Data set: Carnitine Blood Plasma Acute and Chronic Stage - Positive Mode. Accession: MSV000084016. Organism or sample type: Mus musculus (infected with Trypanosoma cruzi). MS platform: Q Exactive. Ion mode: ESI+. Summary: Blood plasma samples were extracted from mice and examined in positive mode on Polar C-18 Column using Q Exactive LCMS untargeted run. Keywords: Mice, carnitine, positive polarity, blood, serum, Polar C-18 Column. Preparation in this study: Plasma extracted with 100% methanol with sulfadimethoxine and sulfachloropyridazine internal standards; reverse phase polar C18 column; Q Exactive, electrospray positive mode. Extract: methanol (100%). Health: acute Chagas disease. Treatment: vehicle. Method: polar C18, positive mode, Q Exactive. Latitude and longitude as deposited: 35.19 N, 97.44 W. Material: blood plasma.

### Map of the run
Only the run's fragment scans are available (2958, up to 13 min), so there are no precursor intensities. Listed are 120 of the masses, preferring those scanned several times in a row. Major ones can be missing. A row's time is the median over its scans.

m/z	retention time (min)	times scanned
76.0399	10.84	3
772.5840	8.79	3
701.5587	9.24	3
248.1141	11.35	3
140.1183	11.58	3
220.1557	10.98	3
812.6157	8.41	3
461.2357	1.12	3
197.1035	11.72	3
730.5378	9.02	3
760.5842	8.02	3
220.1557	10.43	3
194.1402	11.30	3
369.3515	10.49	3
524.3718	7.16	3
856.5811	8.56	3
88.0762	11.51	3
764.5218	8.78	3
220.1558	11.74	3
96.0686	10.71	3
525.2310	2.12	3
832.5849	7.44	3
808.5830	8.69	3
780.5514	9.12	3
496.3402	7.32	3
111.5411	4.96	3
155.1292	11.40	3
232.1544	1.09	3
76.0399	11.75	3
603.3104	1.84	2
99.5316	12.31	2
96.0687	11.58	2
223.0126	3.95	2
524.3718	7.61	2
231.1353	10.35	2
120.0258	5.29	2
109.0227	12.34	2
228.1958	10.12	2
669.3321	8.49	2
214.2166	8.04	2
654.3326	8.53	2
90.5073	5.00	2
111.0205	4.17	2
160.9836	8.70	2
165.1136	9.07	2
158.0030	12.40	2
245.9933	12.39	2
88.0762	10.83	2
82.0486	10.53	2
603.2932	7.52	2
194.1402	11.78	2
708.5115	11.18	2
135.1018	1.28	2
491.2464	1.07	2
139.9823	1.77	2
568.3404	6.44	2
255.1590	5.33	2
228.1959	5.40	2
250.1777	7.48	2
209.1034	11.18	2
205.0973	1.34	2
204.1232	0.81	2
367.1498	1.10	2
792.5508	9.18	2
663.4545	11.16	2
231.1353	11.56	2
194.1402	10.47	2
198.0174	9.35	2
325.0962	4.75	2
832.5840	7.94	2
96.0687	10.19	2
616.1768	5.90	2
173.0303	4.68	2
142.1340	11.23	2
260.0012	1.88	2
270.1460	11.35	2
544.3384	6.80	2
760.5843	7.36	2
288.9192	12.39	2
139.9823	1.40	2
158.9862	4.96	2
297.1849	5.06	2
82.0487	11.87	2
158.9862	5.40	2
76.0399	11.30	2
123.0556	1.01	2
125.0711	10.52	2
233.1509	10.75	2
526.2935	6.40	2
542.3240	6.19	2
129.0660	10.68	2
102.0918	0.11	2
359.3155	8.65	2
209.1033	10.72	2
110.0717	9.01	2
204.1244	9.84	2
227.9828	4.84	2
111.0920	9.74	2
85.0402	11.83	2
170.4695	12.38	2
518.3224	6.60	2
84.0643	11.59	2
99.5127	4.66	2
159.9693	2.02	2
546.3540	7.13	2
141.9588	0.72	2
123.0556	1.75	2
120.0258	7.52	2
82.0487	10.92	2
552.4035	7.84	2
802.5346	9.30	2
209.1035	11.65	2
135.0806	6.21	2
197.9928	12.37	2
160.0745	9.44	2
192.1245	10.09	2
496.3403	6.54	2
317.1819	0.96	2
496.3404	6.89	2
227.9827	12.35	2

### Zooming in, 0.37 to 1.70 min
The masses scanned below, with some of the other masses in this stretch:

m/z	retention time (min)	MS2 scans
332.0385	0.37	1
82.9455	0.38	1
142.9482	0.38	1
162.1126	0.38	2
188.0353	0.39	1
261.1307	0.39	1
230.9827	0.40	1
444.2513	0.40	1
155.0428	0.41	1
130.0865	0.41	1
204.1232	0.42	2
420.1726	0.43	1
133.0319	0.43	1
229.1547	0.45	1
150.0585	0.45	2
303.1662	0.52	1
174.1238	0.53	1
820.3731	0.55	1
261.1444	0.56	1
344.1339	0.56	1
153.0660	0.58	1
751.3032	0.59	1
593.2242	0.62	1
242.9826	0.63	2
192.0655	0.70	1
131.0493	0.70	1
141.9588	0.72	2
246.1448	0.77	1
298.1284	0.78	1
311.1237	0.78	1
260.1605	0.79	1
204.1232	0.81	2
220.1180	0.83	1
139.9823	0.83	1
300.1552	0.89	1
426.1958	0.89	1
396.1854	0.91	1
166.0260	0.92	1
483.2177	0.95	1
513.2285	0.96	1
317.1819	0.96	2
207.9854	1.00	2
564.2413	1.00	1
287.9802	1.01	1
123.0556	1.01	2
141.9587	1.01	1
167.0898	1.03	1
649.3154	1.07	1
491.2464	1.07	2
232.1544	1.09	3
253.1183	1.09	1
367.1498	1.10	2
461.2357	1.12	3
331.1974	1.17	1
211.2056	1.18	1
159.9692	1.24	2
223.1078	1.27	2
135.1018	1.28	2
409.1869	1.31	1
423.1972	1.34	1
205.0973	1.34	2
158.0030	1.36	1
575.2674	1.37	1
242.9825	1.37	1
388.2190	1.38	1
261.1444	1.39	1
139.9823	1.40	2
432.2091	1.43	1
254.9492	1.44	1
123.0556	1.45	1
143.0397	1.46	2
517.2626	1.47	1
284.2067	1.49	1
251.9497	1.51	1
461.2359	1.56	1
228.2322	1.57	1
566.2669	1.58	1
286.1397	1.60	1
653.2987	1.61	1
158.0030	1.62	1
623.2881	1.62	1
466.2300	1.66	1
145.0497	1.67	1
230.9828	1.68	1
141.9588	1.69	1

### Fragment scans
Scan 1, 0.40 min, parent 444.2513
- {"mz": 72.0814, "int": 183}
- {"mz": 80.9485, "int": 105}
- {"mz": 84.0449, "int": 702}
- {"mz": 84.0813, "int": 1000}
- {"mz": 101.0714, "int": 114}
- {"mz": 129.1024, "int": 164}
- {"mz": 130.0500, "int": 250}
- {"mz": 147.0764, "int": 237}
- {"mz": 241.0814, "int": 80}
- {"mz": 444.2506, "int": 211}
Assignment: Low-mass fragments fit 147.0764 C5H11N2O3+, 130.0500 C5H8NO3+, 101.0714 C4H9N2O+, 84.0813 C5H10N+, 84.0449 C4H6NO+, 72.0814 C4H10N+. Tentative formulas, best first: C24H34N3O5+, score 0.13.

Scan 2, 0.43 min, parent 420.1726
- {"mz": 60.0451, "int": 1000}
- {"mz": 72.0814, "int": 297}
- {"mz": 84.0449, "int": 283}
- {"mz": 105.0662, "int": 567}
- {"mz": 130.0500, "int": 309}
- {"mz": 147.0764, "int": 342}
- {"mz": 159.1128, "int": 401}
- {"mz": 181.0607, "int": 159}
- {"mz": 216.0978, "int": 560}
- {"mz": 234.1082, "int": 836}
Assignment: Best ion formula, uncertain: C15H26N5O9+.
Peak formulas, by exact mass: m/z 234.1082 C8H16N3O5+ | m/z 216.0978 C8H14N3O4+ | m/z 181.0607 C8H9N2O3+ | m/z 159.1128 C7H15N2O2+ | m/z 147.0764 C5H11N2O3+ | m/z 130.0500 C5H8NO3+ | m/z 105.0662 C3H9N2O2+ | m/z 84.0449 C4H6NO+ | m/z 72.0814 C4H10N+ | m/z 60.0451 C2H6NO+

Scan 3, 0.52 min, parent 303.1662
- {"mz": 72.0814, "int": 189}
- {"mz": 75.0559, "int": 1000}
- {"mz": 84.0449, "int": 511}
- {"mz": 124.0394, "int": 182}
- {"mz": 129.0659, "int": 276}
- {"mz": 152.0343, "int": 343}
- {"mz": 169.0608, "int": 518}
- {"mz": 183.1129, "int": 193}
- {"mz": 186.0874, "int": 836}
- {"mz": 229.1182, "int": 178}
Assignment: Tentatively Gly-Gln-Val, CC(C)C(NC(=O)C(CCC(N)=O)NC(=O)CN)C(=O)O or a related isomer (C12H22N4O5, [M+H]+).
Peak formulas, by exact mass: m/z 229.1182 C10H17N2O4+ loss of C2H6N2O | m/z 186.0874 C7H12N3O3+ | m/z 183.1129 C9H15N2O2+ | m/z 169.0608 C7H9N2O3+ | m/z 152.0343 C7H6NO3+ | m/z 129.0659 C5H9N2O2+ | m/z 124.0394 C6H6NO2+ | m/z 84.0449 C4H6NO+ | m/z 75.0559 C2H7N2O+ | m/z 72.0814 C4H10N+

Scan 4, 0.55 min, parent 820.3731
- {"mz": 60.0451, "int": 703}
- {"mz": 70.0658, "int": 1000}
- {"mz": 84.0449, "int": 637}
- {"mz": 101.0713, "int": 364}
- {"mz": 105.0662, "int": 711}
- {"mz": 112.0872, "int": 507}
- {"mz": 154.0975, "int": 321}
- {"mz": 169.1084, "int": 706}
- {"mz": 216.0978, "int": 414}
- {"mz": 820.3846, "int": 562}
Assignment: Low-mass fragments fit 169.1084 C7H13N4O+, 154.0975 C7H12N3O+, 112.0872 C5H10N3+, 105.0662 C3H9N2O2+, 101.0713 C4H9N2O+, 84.0449 C4H6NO+, 70.0658 C4H8N+, 60.0451 C2H6NO+.

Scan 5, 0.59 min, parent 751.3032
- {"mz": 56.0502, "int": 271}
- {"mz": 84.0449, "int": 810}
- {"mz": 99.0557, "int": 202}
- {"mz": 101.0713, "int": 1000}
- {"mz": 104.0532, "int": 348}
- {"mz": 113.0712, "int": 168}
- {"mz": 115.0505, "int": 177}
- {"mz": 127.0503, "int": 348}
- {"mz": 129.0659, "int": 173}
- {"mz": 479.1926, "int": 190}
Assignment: Low-mass fragments fit 129.0659 C5H9N2O2+, 127.0503 C5H7N2O2+, 115.0505 C4H7N2O2+, 113.0712 C5H9N2O+, 101.0713 C4H9N2O+, 99.0557 C4H7N2O+, 84.0449 C4H6NO+, 56.0502 C3H6N+.

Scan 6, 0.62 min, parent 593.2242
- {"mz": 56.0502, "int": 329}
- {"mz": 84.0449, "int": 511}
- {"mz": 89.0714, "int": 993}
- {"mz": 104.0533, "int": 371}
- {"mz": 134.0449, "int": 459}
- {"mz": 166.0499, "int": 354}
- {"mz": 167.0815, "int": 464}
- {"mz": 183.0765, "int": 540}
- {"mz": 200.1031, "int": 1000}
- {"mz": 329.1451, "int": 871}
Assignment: Low-mass fragments fit 89.0714 C3H9N2O+, 84.0449 C4H6NO+, 56.0502 C3H6N+.

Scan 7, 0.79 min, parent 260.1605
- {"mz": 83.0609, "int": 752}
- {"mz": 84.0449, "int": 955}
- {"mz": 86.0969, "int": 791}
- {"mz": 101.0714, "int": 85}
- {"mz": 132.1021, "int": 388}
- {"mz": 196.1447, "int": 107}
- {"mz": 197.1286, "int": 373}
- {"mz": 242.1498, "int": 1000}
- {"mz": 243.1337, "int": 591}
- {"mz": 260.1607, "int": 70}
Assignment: Ion C11H22N3O4+, likely [M+H]+ of C11H21N3O4; structure open.
Peak formulas, by exact mass: m/z 260.1607 C11H22N3O4+ (precursor) | m/z 243.1337 C11H19N2O4+ loss of NH3 | m/z 242.1498 C11H20N3O3+ loss of H2O | m/z 197.1286 C10H17N2O2+ loss of CH5NO2 | m/z 196.1447 C10H18N3O+ loss of CH2O2 + H2O | m/z 132.1021 C6H14NO2+ | m/z 101.0714 C4H9N2O+ | m/z 86.0969 C5H12N+ | m/z 84.0449 C4H6NO+ | m/z 83.0609 C4H7N2+
Structure candidates for C11H21N3O4 [M+H]+, most likely first: 0.10 Gln-Ile, CCC(C)C(NC(=O)C(N)CCC(N)=O)C(=O)O | 0.06 Gln-Leu, CC(C)CC(NC(=O)C(N)CCC(N)=O)C(=O)O | 0.84 not listed

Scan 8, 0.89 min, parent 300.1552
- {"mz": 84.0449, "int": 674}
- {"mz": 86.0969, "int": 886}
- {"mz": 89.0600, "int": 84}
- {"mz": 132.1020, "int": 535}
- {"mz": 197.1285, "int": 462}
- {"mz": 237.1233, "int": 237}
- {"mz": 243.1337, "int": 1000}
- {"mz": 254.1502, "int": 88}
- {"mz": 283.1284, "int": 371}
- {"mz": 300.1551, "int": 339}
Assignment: The ion is C13H22N3O5+.
Peak formulas, by exact mass: m/z 300.1551 C13H22N3O5+ (precursor) | m/z 283.1284 C13H19N2O5+ loss of NH3 | m/z 254.1502 C12H20N3O3+ loss of CH2O2 | m/z 243.1337 C11H19N2O4+ loss of C2H3NO | m/z 237.1233 C12H17N2O3+ loss of CH5NO2 | m/z 197.1285 C10H17N2O2+ | m/z 132.1020 C6H14NO2+ | m/z 89.0600 C4H9O2+ | m/z 86.0969 C5H12N+ | m/z 84.0449 C4H6NO+

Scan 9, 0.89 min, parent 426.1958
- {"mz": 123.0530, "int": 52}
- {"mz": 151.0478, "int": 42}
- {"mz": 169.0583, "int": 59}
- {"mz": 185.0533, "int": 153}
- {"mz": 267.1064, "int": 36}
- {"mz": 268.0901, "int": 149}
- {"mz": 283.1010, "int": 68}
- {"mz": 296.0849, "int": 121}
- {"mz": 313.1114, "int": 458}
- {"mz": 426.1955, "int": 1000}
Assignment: Ion C16H29N5NaO7+, likely [M+Na]+ of C16H29N5O7; structure open. This ion alone may not settle the call.
Peak formulas, by exact mass: m/z 426.1955 C16H29N5NaO7+ (precursor) | m/z 313.1114 C10H18N4NaO6+ | m/z 296.0849 C10H15N3NaO6+ | m/z 283.1010 C9H16N4NaO5+ | m/z 267.1064 C9H16N4NaO4+ | m/z 185.0533 C5H10N2NaO4+ | m/z 169.0583 C5H10N2NaO3+ | m/z 151.0478 C5H8N2NaO2+ | m/z 123.0530 C4H8N2NaO+

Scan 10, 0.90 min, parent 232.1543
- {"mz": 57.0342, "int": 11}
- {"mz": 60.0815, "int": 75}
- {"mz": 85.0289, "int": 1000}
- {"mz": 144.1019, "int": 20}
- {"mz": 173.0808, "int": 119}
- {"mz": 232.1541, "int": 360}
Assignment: Level 3: CAR 4:0 | C11H21NO4 | [M+H]+.
Peak formulas, by exact mass: m/z 232.1541 C11H22NO4+ (precursor) | m/z 173.0808 C8H13O4+ loss of C3H9N | m/z 85.0289 C4H5O2+ | m/z 60.0815 C3H10N+

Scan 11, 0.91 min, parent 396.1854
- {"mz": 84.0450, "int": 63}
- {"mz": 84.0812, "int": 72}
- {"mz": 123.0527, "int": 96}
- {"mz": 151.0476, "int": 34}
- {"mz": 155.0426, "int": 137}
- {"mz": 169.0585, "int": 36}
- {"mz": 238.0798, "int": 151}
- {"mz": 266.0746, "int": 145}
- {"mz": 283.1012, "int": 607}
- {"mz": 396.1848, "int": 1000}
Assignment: Ion C15H27N5NaO6+, likely [M+Na]+ of C15H27N5O6; structure open. Likely class: Polypeptides.
Peak formulas, by exact mass: m/z 396.1848 C15H27N5NaO6+ (precursor) | m/z 283.1012 C9H16N4NaO5+ | m/z 266.0746 C9H13N3NaO5+ | m/z 169.0585 C5H10N2NaO3+ | m/z 123.0527 C4H8N2NaO+ | m/z 84.0812 C5H10N+ | m/z 84.0450 C4H6NO+

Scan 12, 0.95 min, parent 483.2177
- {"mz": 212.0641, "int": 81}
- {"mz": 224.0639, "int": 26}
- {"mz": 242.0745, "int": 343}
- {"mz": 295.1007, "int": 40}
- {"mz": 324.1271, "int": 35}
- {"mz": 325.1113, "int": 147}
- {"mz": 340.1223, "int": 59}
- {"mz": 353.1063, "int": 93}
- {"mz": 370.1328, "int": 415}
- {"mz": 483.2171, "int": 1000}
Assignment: Ion C18H32N6NaO8+, likely [M+Na]+ of C18H32N6O8; structure open. This ion alone may not settle the call.
Peak formulas, by exact mass: m/z 483.2171 C18H32N6NaO8+ (precursor) | m/z 370.1328 C12H21N5NaO7+ | m/z 353.1063 C12H18N4NaO7+ | m/z 340.1223 C11H19N5NaO6+ | m/z 324.1271 C11H19N5NaO5+

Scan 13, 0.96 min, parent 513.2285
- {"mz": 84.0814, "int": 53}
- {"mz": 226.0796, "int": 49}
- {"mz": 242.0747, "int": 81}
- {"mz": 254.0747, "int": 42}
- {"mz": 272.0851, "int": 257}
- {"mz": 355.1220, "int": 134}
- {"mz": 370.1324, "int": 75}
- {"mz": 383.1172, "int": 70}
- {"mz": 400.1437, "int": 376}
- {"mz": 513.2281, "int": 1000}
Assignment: Ion C19H34N6NaO9+, likely [M+Na]+ of C19H34N6O9; structure open. Likely class: Polypeptides. This ion alone may not settle the call.
Peak formulas, by exact mass: m/z 513.2281 C19H34N6NaO9+ (precursor) | m/z 400.1437 C13H23N5NaO8+ | m/z 383.1172 C13H20N4NaO8+ | m/z 84.0814 C5H10N+

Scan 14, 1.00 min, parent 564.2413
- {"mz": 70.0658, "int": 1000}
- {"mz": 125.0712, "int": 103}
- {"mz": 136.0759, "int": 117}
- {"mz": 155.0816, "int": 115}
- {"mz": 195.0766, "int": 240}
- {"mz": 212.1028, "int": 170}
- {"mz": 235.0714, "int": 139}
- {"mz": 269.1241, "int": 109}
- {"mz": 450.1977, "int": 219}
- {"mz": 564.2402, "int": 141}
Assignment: Ion C24H34N7O9+, likely [M+H]+ of C24H33N7O9; structure open. Likely class: Polypeptides.
Peak formulas, by exact mass: m/z 564.2402 C24H34N7O9+ (precursor) | m/z 235.0714 C11H11N2O4+ | m/z 212.1028 C9H14N3O3+ | m/z 195.0766 C9H11N2O3+ | m/z 155.0816 C7H11N2O2+ | m/z 136.0759 C8H10NO+ | m/z 125.0712 C6H9N2O+ | m/z 70.0658 C4H8N+
Structure candidates for C24H33N7O9 [M+H]+, most likely first: 0.21 NC(=O)CC(N)C(=O)N1CCCC1C(=O)NCC(=O)NC(CC(N)=O)C(=O)NC(Cc1ccc(O)cc1)C(=O)O (in silico) | 0.79 not listed

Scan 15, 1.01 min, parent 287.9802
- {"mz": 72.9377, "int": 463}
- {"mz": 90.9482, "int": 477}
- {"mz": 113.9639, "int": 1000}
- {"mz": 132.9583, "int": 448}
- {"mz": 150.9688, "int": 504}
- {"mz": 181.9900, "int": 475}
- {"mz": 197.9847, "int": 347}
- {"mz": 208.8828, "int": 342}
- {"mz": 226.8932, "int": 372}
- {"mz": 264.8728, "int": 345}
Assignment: Likely inorganic or metal-containing ion.

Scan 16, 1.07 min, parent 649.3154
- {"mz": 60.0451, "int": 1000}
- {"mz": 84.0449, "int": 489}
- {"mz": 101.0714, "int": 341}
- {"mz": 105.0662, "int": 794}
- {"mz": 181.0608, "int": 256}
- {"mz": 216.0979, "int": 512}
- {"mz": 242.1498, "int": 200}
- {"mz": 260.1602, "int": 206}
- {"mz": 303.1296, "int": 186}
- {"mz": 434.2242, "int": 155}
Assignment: Ion C25H45N8O12+, likely [M+H]+ of C25H44N8O12; structure open. Likely class: Carboxylic acids and derivatives.
Peak formulas, by exact mass: m/z 242.1498 C11H20N3O3+ | m/z 216.0979 C8H14N3O4+ | m/z 181.0608 C8H9N2O3+ | m/z 105.0662 C3H9N2O2+ | m/z 101.0714 C4H9N2O+ | m/z 84.0449 C4H6NO+ | m/z 60.0451 C2H6NO+
Structure candidates for C25H44N8O12 [M+H]+, most likely first: 0.17 CC(C)CC(NC(=O)C(CCC(N)=O)NC(=O)C(CO)NC(=O)C(CO)NC(=O)C(CCC(N)=O)NC(=O)C(N)CO)C(=O)O (in silico) | 0.83 not listed

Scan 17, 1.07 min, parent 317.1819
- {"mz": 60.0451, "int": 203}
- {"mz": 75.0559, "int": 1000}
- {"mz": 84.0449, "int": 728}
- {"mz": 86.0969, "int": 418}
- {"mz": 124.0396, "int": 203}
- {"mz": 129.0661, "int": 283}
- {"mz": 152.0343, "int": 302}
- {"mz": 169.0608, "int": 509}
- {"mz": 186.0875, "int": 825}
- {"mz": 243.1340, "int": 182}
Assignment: Ion C13H25N4O5+, likely [M+H]+ of C13H24N4O5; structure open. Likely class: Carboxylic acids and derivatives.
Peak formulas, by exact mass: m/z 243.1340 C11H19N2O4+ loss of C2H6N2O | m/z 186.0875 C7H12N3O3+ | m/z 169.0608 C7H9N2O3+ | m/z 152.0343 C7H6NO3+ | m/z 129.0661 C5H9N2O2+ | m/z 124.0396 C6H6NO2+ | m/z 86.0969 C5H12N+ | m/z 84.0449 C4H6NO+ | m/z 75.0559 C2H7N2O+ | m/z 60.0451 C2H6NO+
Structure candidates for C13H24N4O5 [M+H]+, most likely first: 0.24 Gly-Gln-Leu, CC(C)CC(NC(=O)C(CCC(N)=O)NC(=O)CN)C(=O)O | 0.04 Gly-Gln-Ile, CCC(C)C(NC(=O)C(CCC(N)=O)NC(=O)CN)C(=O)O | 0.72 not listed

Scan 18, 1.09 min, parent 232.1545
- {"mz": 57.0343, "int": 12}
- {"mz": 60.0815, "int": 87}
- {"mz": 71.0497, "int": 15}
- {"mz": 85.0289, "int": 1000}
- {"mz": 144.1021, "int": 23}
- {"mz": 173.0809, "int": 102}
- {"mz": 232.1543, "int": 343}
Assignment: C11H22NO4, seen as [M]+: CAR 4:0. Branching and the place of the chain on the backbone are not determined.
Peak formulas, by exact mass: m/z 232.1543 C11H22NO4+ (precursor) | m/z 173.0809 C8H13O4+ loss of C3H9N | m/z 144.1021 C7H14NO2+ loss of C4H8O2 | m/z 85.0289 C4H5O2+ | m/z 71.0497 C4H7O+ | m/z 60.0815 C3H10N+ | m/z 57.0343 C3H5O+

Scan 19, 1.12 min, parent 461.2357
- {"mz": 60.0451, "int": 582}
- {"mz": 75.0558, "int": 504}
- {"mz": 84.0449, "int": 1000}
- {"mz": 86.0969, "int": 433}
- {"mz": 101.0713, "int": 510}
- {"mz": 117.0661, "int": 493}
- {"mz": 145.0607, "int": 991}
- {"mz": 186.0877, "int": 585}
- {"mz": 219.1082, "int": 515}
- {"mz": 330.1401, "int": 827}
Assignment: Ion C18H33N6O8+, likely [M+H]+ of C18H32N6O8; structure open.
Peak formulas, by exact mass: m/z 330.1401 C12H20N5O6+ | m/z 186.0877 C7H12N3O3+ | m/z 145.0607 C5H9N2O3+ | m/z 117.0661 C4H9N2O2+ | m/z 101.0713 C4H9N2O+ | m/z 86.0969 C5H12N+ | m/z 84.0449 C4H6NO+ | m/z 75.0558 C2H7N2O+ | m/z 60.0451 C2H6NO+
Structure candidates for C18H32N6O8 [M+H]+, most likely first: 0.13 CC(C)CC(NC(=O)C(CCC(N)=O)NC(=O)CNC(=O)CNC(=O)C(N)CO)C(=O)O (in silico) | 0.87 not listed

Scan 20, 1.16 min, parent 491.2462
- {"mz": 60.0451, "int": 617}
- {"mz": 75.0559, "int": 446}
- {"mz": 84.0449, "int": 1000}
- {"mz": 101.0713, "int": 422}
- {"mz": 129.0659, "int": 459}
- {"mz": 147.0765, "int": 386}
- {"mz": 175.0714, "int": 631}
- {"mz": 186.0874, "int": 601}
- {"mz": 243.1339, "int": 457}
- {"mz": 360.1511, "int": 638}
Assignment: Ion C19H35N6O9+, likely [M+H]+ of C19H34N6O9; structure open. Likely class: Polypeptides.
Peak formulas, by exact mass: m/z 360.1511 C13H22N5O7+ | m/z 243.1339 C11H19N2O4+ | m/z 186.0874 C7H12N3O3+ | m/z 175.0714 C6H11N2O4+ | m/z 147.0765 C5H11N2O3+ | m/z 129.0659 C5H9N2O2+ | m/z 101.0713 C4H9N2O+ | m/z 84.0449 C4H6NO+ | m/z 75.0559 C2H7N2O+ | m/z 60.0451 C2H6NO+
Structure candidates for C19H34N6O9 [M+H]+, most likely first: 0.22 CC(C)CC(NC(=O)C(CCC(N)=O)NC(=O)CNC(=O)C(CO)NC(=O)C(N)CO)C(=O)O (in silico) | 0.78 not listed

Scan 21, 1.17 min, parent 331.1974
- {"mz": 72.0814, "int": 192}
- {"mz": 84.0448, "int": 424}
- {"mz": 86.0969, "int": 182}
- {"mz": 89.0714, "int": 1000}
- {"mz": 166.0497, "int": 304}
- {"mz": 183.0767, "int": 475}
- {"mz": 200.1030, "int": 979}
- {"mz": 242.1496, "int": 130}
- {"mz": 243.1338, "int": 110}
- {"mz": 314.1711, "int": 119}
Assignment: Ion C14H27N4O5+, likely [M+H]+ of C14H26N4O5; structure open. Likely class: Polypeptides.
Peak formulas, by exact mass: m/z 314.1711 C14H24N3O5+ loss of NH3 | m/z 243.1338 C11H19N2O4+ loss of C3H8N2O | m/z 242.1496 C11H20N3O3+ loss of C3H7NO2 | m/z 200.1030 C8H14N3O3+ | m/z 183.0767 C8H11N2O3+ | m/z 166.0497 C8H8NO3+ | m/z 89.0714 C3H9N2O+ | m/z 86.0969 C5H12N+ | m/z 84.0448 C4H6NO+ | m/z 72.0814 C4H10N+

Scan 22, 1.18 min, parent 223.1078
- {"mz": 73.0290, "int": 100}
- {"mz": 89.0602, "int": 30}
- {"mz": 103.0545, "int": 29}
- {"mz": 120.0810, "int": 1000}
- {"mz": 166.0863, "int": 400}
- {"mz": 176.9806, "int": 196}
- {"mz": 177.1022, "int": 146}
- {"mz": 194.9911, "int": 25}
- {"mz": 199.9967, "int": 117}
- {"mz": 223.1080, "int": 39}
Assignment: Formula C11H14N2O3, ion [M+H]+. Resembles Glycyl-L-phenylalanine (NCC(=O)NC(Cc1ccccc1)C(=O)O) but not peak for peak; possibly an isomer.
Peak formulas, by exact mass: m/z 223.1080 C11H15N2O3+ (precursor) | m/z 177.1022 C10H13N2O+ loss of CH2O2 | m/z 166.0863 C9H12NO2+ loss of C2H3NO | m/z 120.0810 C8H10N+ | m/z 103.0545 C8H7+

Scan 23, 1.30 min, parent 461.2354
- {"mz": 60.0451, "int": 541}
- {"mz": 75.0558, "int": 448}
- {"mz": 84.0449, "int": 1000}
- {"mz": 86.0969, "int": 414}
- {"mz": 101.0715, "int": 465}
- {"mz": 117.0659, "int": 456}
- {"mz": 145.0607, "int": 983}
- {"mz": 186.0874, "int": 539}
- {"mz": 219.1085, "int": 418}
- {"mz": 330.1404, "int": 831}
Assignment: Ion C18H33N6O8+, likely [M+H]+ of C18H32N6O8; structure open.
Peak formulas, by exact mass: m/z 330.1404 C12H20N5O6+ | m/z 219.1085 C7H15N4O4+ | m/z 186.0874 C7H12N3O3+ | m/z 145.0607 C5H9N2O3+ | m/z 117.0659 C4H9N2O2+ | m/z 101.0715 C4H9N2O+ | m/z 86.0969 C5H12N+ | m/z 84.0449 C4H6NO+ | m/z 75.0558 C2H7N2O+ | m/z 60.0451 C2H6NO+
Structure candidates for C18H32N6O8 [M+H]+, most likely first: 0.13 CC(C)CC(NC(=O)C(CCC(N)=O)NC(=O)CNC(=O)CNC(=O)C(N)CO)C(=O)O (in silico) | 0.87 not listed

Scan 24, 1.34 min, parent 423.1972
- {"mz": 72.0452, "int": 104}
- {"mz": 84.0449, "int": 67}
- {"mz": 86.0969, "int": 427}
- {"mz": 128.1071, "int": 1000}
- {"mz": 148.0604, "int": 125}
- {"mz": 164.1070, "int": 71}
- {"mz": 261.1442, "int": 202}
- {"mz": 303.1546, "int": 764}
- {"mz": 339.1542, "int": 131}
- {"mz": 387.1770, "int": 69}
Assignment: Tentatively N-Fructosyl isoleucylglutamate, CCC(C)C(NCC1(O)OCC(O)C(O)C1O)C(=O)NC(CCC(=O)O)C(=O)O or a related isomer (C17H30N2O10, [M+H]+). Likely class: Carboxylic acids and derivatives.
Peak formulas, by exact mass: m/z 387.1770 C17H27N2O8+ loss of 2 H2O | m/z 303.1546 C13H23N2O6+ | m/z 261.1442 C11H21N2O5+ | m/z 164.1070 C10H14NO+ | m/z 148.0604 C5H10NO4+ | m/z 128.1071 C7H14NO+ | m/z 86.0969 C5H12N+ | m/z 84.0449 C4H6NO+ | m/z 72.0452 C3H6NO+
Structure candidates for C17H30N2O10 [M+H]+, most likely first: 0.17 N-Fructosyl isoleucylglutamate, CCC(C)C(NCC1(O)OCC(O)C(O)C1O)C(=O)NC(CCC(=O)O)C(=O)O | 0.83 not listed

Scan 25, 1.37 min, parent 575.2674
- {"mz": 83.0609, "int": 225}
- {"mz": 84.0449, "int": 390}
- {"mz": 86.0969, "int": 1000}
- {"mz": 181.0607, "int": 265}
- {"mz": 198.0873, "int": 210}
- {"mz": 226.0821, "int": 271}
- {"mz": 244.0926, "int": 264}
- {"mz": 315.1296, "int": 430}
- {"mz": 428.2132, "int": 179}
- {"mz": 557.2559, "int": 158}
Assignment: Ion C23H39N6O11+, likely [M+H]+ of C23H38N6O11; structure open. Likely class: Polypeptides.
Peak formulas, by exact mass: m/z 557.2559 C23H37N6O10+ loss of H2O | m/z 244.0926 C9H14N3O5+ | m/z 226.0821 C9H12N3O4+ | m/z 198.0873 C8H12N3O3+ | m/z 181.0607 C8H9N2O3+ | m/z 86.0969 C5H12N+ | m/z 84.0449 C4H6NO+ | m/z 83.0609 C4H7N2+

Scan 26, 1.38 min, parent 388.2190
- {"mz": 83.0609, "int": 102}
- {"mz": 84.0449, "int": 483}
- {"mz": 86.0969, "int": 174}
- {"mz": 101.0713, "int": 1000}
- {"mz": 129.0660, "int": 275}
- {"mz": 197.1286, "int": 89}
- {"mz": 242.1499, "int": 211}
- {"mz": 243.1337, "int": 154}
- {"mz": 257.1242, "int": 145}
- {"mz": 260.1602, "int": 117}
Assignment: Ion C16H30N5O6+, likely [M+H]+ of C16H29N5O6; structure open.
Peak formulas, by exact mass: m/z 260.1602 C11H22N3O4+ | m/z 257.1242 C10H17N4O4+ | m/z 242.1499 C11H20N3O3+ | m/z 197.1286 C10H17N2O2+ | m/z 129.0660 C5H9N2O2+ | m/z 101.0713 C4H9N2O+ | m/z 86.0969 C5H12N+ | m/z 84.0449 C4H6NO+ | m/z 83.0609 C4H7N2+

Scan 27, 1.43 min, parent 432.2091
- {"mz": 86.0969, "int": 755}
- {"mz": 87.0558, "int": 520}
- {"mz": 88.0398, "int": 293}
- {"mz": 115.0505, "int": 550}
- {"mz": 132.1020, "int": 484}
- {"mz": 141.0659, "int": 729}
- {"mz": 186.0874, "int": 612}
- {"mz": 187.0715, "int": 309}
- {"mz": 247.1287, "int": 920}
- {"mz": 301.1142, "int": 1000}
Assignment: Ion C17H30N5O8+, likely [M+H]+ of C17H29N5O8; structure open. Likely class: Polypeptides.
Peak formulas, by exact mass: m/z 301.1142 C11H17N4O6+ | m/z 247.1287 C10H19N2O5+ | m/z 187.0715 C7H11N2O4+ | m/z 186.0874 C7H12N3O3+ | m/z 141.0659 C6H9N2O2+ | m/z 132.1020 C6H14NO2+ | m/z 115.0505 C4H7N2O2+ | m/z 88.0398 C3H6NO2+ | m/z 87.0558 C3H7N2O+ | m/z 86.0969 C5H12N+

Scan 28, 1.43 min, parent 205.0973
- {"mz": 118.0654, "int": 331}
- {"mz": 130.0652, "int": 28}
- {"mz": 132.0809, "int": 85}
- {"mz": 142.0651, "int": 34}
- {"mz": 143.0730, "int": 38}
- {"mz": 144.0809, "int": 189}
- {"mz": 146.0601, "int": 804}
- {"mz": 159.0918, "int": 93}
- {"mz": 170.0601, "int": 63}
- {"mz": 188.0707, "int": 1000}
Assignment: [M+H]+, C11H12N2O2, NC(Cc1c[nH]c2ccccc12)C(=O)O, Tryptophan [level 2] Alternative with the same formula: O=C(O)CNCc1c[nH]c2ccccc12. Class: Organoheterocyclic compounds > Indoles and derivatives.
Peak formulas, by exact mass: m/z 188.0707 C11H10NO2+ loss of NH3 | m/z 170.0601 C11H8NO+ loss of H2O + NH3 | m/z 159.0918 C10H11N2+ loss of CH2O2 | m/z 146.0601 C9H8NO+ loss of C2H5NO | m/z 144.0809 C10H10N+ loss of CH3NO2 | m/z 142.0651 C10H8N+ loss of CH5NO2 | m/z 132.0809 C9H10N+ loss of C2H3NO2 | m/z 130.0652 C9H8N+ loss of C2H5NO2 | m/z 118.0654 C8H8N+ loss of C3H5NO2

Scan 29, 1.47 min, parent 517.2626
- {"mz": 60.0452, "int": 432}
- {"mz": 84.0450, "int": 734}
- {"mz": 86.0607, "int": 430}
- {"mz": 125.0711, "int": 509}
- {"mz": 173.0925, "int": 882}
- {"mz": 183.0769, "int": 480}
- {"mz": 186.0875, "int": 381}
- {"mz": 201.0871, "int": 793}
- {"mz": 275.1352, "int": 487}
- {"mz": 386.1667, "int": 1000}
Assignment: Low-mass fragments fit 173.0925 C7H13N2O3+, 86.0607 C4H8NO+, 84.0450 C4H6NO+, 60.0452 C2H6NO+. Tentative formulas, best first: C21H37N6O9+, score 0.11.

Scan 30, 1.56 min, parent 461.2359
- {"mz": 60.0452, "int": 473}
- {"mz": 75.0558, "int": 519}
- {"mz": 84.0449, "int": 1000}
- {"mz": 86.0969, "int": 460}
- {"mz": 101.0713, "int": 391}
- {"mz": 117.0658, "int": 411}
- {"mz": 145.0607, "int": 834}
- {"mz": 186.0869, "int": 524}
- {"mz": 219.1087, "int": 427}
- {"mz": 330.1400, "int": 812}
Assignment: Ion C18H33N6O8+, likely [M+H]+ of C18H32N6O8; structure open.
Peak formulas, by exact mass: m/z 219.1087 C7H15N4O4+ | m/z 145.0607 C5H9N2O3+ | m/z 117.0658 C4H9N2O2+ | m/z 101.0713 C4H9N2O+ | m/z 86.0969 C5H12N+ | m/z 84.0449 C4H6NO+ | m/z 75.0558 C2H7N2O+ | m/z 60.0452 C2H6NO+
Structure candidates for C18H32N6O8 [M+H]+, most likely first: 0.13 CC(C)CC(NC(=O)C(CCC(N)=O)NC(=O)CNC(=O)CNC(=O)C(N)CO)C(=O)O (in silico) | 0.87 not listed

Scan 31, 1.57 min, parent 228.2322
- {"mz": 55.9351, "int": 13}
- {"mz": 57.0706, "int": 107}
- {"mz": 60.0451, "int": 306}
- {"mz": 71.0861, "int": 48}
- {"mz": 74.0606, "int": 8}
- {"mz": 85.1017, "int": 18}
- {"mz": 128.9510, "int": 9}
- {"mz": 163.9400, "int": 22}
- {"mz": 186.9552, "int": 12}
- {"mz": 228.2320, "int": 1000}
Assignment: Ion C14H30NO+, likely [M+H]+ of C14H29NO; structure open.
Peak formulas, by exact mass: m/z 228.2320 C14H30NO+ (precursor) | m/z 85.1017 C6H13+ | m/z 71.0861 C5H11+ | m/z 60.0451 C2H6NO+ | m/z 57.0706 C4H9+
Structure candidates for C14H29NO [M+H]+, most likely first: 0.48 N-dodecylacetamide, CCCCCCCCCCCCNC(C)=O | 0.52 not listed

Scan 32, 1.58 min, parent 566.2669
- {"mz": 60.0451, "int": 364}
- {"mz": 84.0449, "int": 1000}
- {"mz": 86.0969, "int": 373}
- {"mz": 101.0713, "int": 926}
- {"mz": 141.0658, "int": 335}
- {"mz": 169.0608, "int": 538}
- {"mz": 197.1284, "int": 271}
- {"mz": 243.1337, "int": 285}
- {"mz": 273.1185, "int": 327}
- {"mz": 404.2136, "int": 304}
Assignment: Neutral losses: C6H10O5 to 404.2136. Low-mass fragments fit 169.0608 C7H9N2O3+, 141.0658 C6H9N2O2+, 101.0713 C4H9N2O+, 86.0969 C5H12N+, 84.0449 C4H6NO+, 60.0451 C2H6NO+.

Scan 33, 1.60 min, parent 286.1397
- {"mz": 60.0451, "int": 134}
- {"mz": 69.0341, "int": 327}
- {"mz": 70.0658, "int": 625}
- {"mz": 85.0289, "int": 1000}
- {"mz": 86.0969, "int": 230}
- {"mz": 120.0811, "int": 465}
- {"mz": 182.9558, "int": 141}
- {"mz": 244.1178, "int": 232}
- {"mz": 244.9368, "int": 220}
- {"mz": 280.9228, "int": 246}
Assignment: Best ion formula, uncertain: C12H20N3O5+.
Peak formulas, by exact mass: m/z 244.1178 C11H18NO5+ loss of CH2N2 | m/z 120.0811 C8H10N+ | m/z 86.0969 C5H12N+ | m/z 85.0289 C4H5O2+ | m/z 70.0658 C4H8N+ | m/z 69.0341 C4H5O+ | m/z 60.0451 C2H6NO+

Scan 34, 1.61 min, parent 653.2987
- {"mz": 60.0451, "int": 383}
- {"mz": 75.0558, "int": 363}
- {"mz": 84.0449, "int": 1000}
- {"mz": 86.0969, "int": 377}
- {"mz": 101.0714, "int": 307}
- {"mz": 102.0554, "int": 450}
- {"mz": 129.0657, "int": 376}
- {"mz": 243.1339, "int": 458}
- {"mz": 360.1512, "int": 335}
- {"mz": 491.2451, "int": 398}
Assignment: Neutral losses: C6H10O5 to 491.2451. Low-mass fragments fit 129.0657 C5H9N2O2+, 102.0554 C4H8NO2+, 101.0714 C4H9N2O+, 86.0969 C5H12N+, 84.0449 C4H6NO+, 75.0558 C2H7N2O+, 60.0451 C2H6NO+.

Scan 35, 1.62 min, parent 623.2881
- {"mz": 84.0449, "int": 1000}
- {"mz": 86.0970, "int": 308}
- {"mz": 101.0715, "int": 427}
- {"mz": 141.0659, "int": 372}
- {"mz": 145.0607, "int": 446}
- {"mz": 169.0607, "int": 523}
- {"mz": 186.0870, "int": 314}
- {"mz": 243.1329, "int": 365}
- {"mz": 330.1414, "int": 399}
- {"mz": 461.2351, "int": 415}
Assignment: Neutral losses: C6H10O5 to 461.2351. Low-mass fragments fit 169.0607 C7H9N2O3+, 145.0607 C5H9N2O3+, 141.0659 C6H9N2O2+, 101.0715 C4H9N2O+, 86.0970 C5H12N+, 84.0449 C4H6NO+.

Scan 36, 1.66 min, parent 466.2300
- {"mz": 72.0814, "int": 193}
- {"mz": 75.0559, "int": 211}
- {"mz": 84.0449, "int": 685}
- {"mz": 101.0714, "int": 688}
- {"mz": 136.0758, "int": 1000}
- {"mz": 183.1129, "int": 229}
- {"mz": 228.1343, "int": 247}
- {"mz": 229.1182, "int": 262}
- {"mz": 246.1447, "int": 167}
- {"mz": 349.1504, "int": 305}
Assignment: Ion C21H32N5O7+, likely [M+H]+ of C21H31N5O7; structure open.
Peak formulas, by exact mass: m/z 349.1504 C16H21N4O5+ | m/z 246.1447 C10H20N3O4+ | m/z 229.1182 C10H17N2O4+ | m/z 228.1343 C10H18N3O3+ | m/z 183.1129 C9H15N2O2+ | m/z 136.0758 C8H10NO+ | m/z 101.0714 C4H9N2O+ | m/z 84.0449 C4H6NO+ | m/z 75.0559 C2H7N2O+ | m/z 72.0814 C4H10N+
Structure candidates for C21H31N5O7 [M+H]+, most likely first: 0.23 CC(C)C(NC(=O)C(CCC(N)=O)NC(=O)CNC(=O)C(N)Cc1ccc(O)cc1)C(=O)O (in silico) | 0.77 not listed

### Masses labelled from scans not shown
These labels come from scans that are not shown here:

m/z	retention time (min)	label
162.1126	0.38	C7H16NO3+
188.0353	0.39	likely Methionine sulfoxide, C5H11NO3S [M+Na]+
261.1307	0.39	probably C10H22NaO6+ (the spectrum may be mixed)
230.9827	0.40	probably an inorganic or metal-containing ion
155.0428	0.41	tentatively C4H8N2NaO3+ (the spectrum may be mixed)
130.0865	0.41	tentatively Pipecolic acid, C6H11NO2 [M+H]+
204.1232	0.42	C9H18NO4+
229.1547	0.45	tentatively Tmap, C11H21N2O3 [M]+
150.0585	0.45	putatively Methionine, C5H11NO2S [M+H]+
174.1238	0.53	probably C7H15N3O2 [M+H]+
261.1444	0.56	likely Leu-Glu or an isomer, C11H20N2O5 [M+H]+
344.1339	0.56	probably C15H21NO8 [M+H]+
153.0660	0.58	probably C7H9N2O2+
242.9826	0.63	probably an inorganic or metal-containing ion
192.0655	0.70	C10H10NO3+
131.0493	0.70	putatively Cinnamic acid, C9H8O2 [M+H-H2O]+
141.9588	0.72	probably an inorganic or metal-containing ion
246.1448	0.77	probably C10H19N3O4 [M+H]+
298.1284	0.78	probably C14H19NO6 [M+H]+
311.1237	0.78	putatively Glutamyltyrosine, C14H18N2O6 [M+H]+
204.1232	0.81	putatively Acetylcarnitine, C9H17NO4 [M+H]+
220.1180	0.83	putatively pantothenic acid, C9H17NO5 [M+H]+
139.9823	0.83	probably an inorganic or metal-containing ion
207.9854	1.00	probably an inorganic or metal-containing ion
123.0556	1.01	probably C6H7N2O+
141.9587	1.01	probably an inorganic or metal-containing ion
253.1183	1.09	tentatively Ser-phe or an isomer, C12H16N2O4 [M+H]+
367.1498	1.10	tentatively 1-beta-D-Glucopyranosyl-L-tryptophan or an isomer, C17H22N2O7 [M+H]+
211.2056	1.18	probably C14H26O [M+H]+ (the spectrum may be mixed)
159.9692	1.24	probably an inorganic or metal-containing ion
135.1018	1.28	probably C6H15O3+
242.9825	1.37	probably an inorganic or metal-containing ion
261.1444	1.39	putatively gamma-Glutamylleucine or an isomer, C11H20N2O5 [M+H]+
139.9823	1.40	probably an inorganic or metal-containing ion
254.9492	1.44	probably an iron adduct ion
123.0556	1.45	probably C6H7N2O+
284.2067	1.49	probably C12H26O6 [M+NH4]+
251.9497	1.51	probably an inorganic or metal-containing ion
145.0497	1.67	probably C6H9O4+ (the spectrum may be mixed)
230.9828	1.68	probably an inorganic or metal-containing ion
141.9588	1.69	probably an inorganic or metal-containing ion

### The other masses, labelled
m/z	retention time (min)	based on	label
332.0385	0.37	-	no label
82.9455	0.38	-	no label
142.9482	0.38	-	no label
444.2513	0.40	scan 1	no label
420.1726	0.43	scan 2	tentatively C15H26N5O9+
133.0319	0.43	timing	probably [M+H-NH3]+ of the molecule that gives 150.0585 (putatively Methionine)
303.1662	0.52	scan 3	tentatively Gly-Gln-Val or an isomer, C12H22N4O5 [M+H]+
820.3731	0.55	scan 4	no label
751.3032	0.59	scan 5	no label
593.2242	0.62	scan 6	no label
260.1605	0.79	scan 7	probably C11H21N3O4 [M+H]+
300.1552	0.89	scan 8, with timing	probably [M+H-NH3]+ of the molecule that gives 317.1819 (C13H24N4O5)
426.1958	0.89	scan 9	probably C16H29N5O7 [M+Na]+
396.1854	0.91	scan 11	probably C15H27N5O6 [M+Na]+
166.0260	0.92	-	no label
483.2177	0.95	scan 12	probably C18H32N6O8 [M+Na]+
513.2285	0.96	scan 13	probably C19H34N6O9 [M+Na]+
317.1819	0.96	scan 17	probably C13H24N4O5 [M+H]+
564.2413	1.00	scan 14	probably C24H33N7O9 [M+H]+
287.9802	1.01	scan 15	probably an inorganic or metal-containing ion
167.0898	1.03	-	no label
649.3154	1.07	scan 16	probably C25H44N8O12 [M+H]+
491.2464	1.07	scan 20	probably C19H34N6O9 [M+H]+
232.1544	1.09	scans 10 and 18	CAR 4:0, C11H21NO4 [M+H]+
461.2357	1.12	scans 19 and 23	probably C18H32N6O8 [M+H]+
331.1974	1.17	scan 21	probably C14H26N4O5 [M+H]+
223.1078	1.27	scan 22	tentatively Glycyl-L-phenylalanine or an isomer, C11H14N2O3 [M+H]+
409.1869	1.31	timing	probably [2M+H]+ of the molecule that gives 205.0973 (putatively Tryptophan or an isomer)
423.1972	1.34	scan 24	tentatively N-Fructosyl isoleucylglutamate or an isomer, C17H30N2O10 [M+H]+
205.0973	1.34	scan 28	putatively Tryptophan or an isomer, C11H12N2O2 [M+H]+
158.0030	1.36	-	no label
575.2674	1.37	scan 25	probably C23H38N6O11 [M+H]+
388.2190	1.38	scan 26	probably C16H29N5O6 [M+H]+
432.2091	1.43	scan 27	probably C17H29N5O8 [M+H]+
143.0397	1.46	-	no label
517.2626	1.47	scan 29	no label
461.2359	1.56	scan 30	probably C18H32N6O8 [M+H]+
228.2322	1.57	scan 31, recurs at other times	probably C14H29NO [M+H]+ (perhaps background, or a peak's tail)
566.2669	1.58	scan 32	no label
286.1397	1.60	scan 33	tentatively C12H20N3O5+
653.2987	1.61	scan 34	no label
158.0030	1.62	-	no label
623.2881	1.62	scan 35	no label
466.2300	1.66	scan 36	probably C21H31N5O7 [M+H]+

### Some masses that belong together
- At 0.45 min, 2 masses probably come from one molecule, putatively Methionine (C5H11NO2S): 150.0585 [M+H]+ and 133.0319 [M+H-NH3]+.
- At 0.96 min, 2 masses probably come from one molecule, C13H24N4O5: 317.1819 [M+H]+ and 300.1552 [M+H-NH3]+.
- At 1.34 min, 2 masses probably come from one molecule, putatively Tryptophan or an isomer (C11H12N2O2): 205.0973 [M+H]+ and 409.1869 [2M+H]+.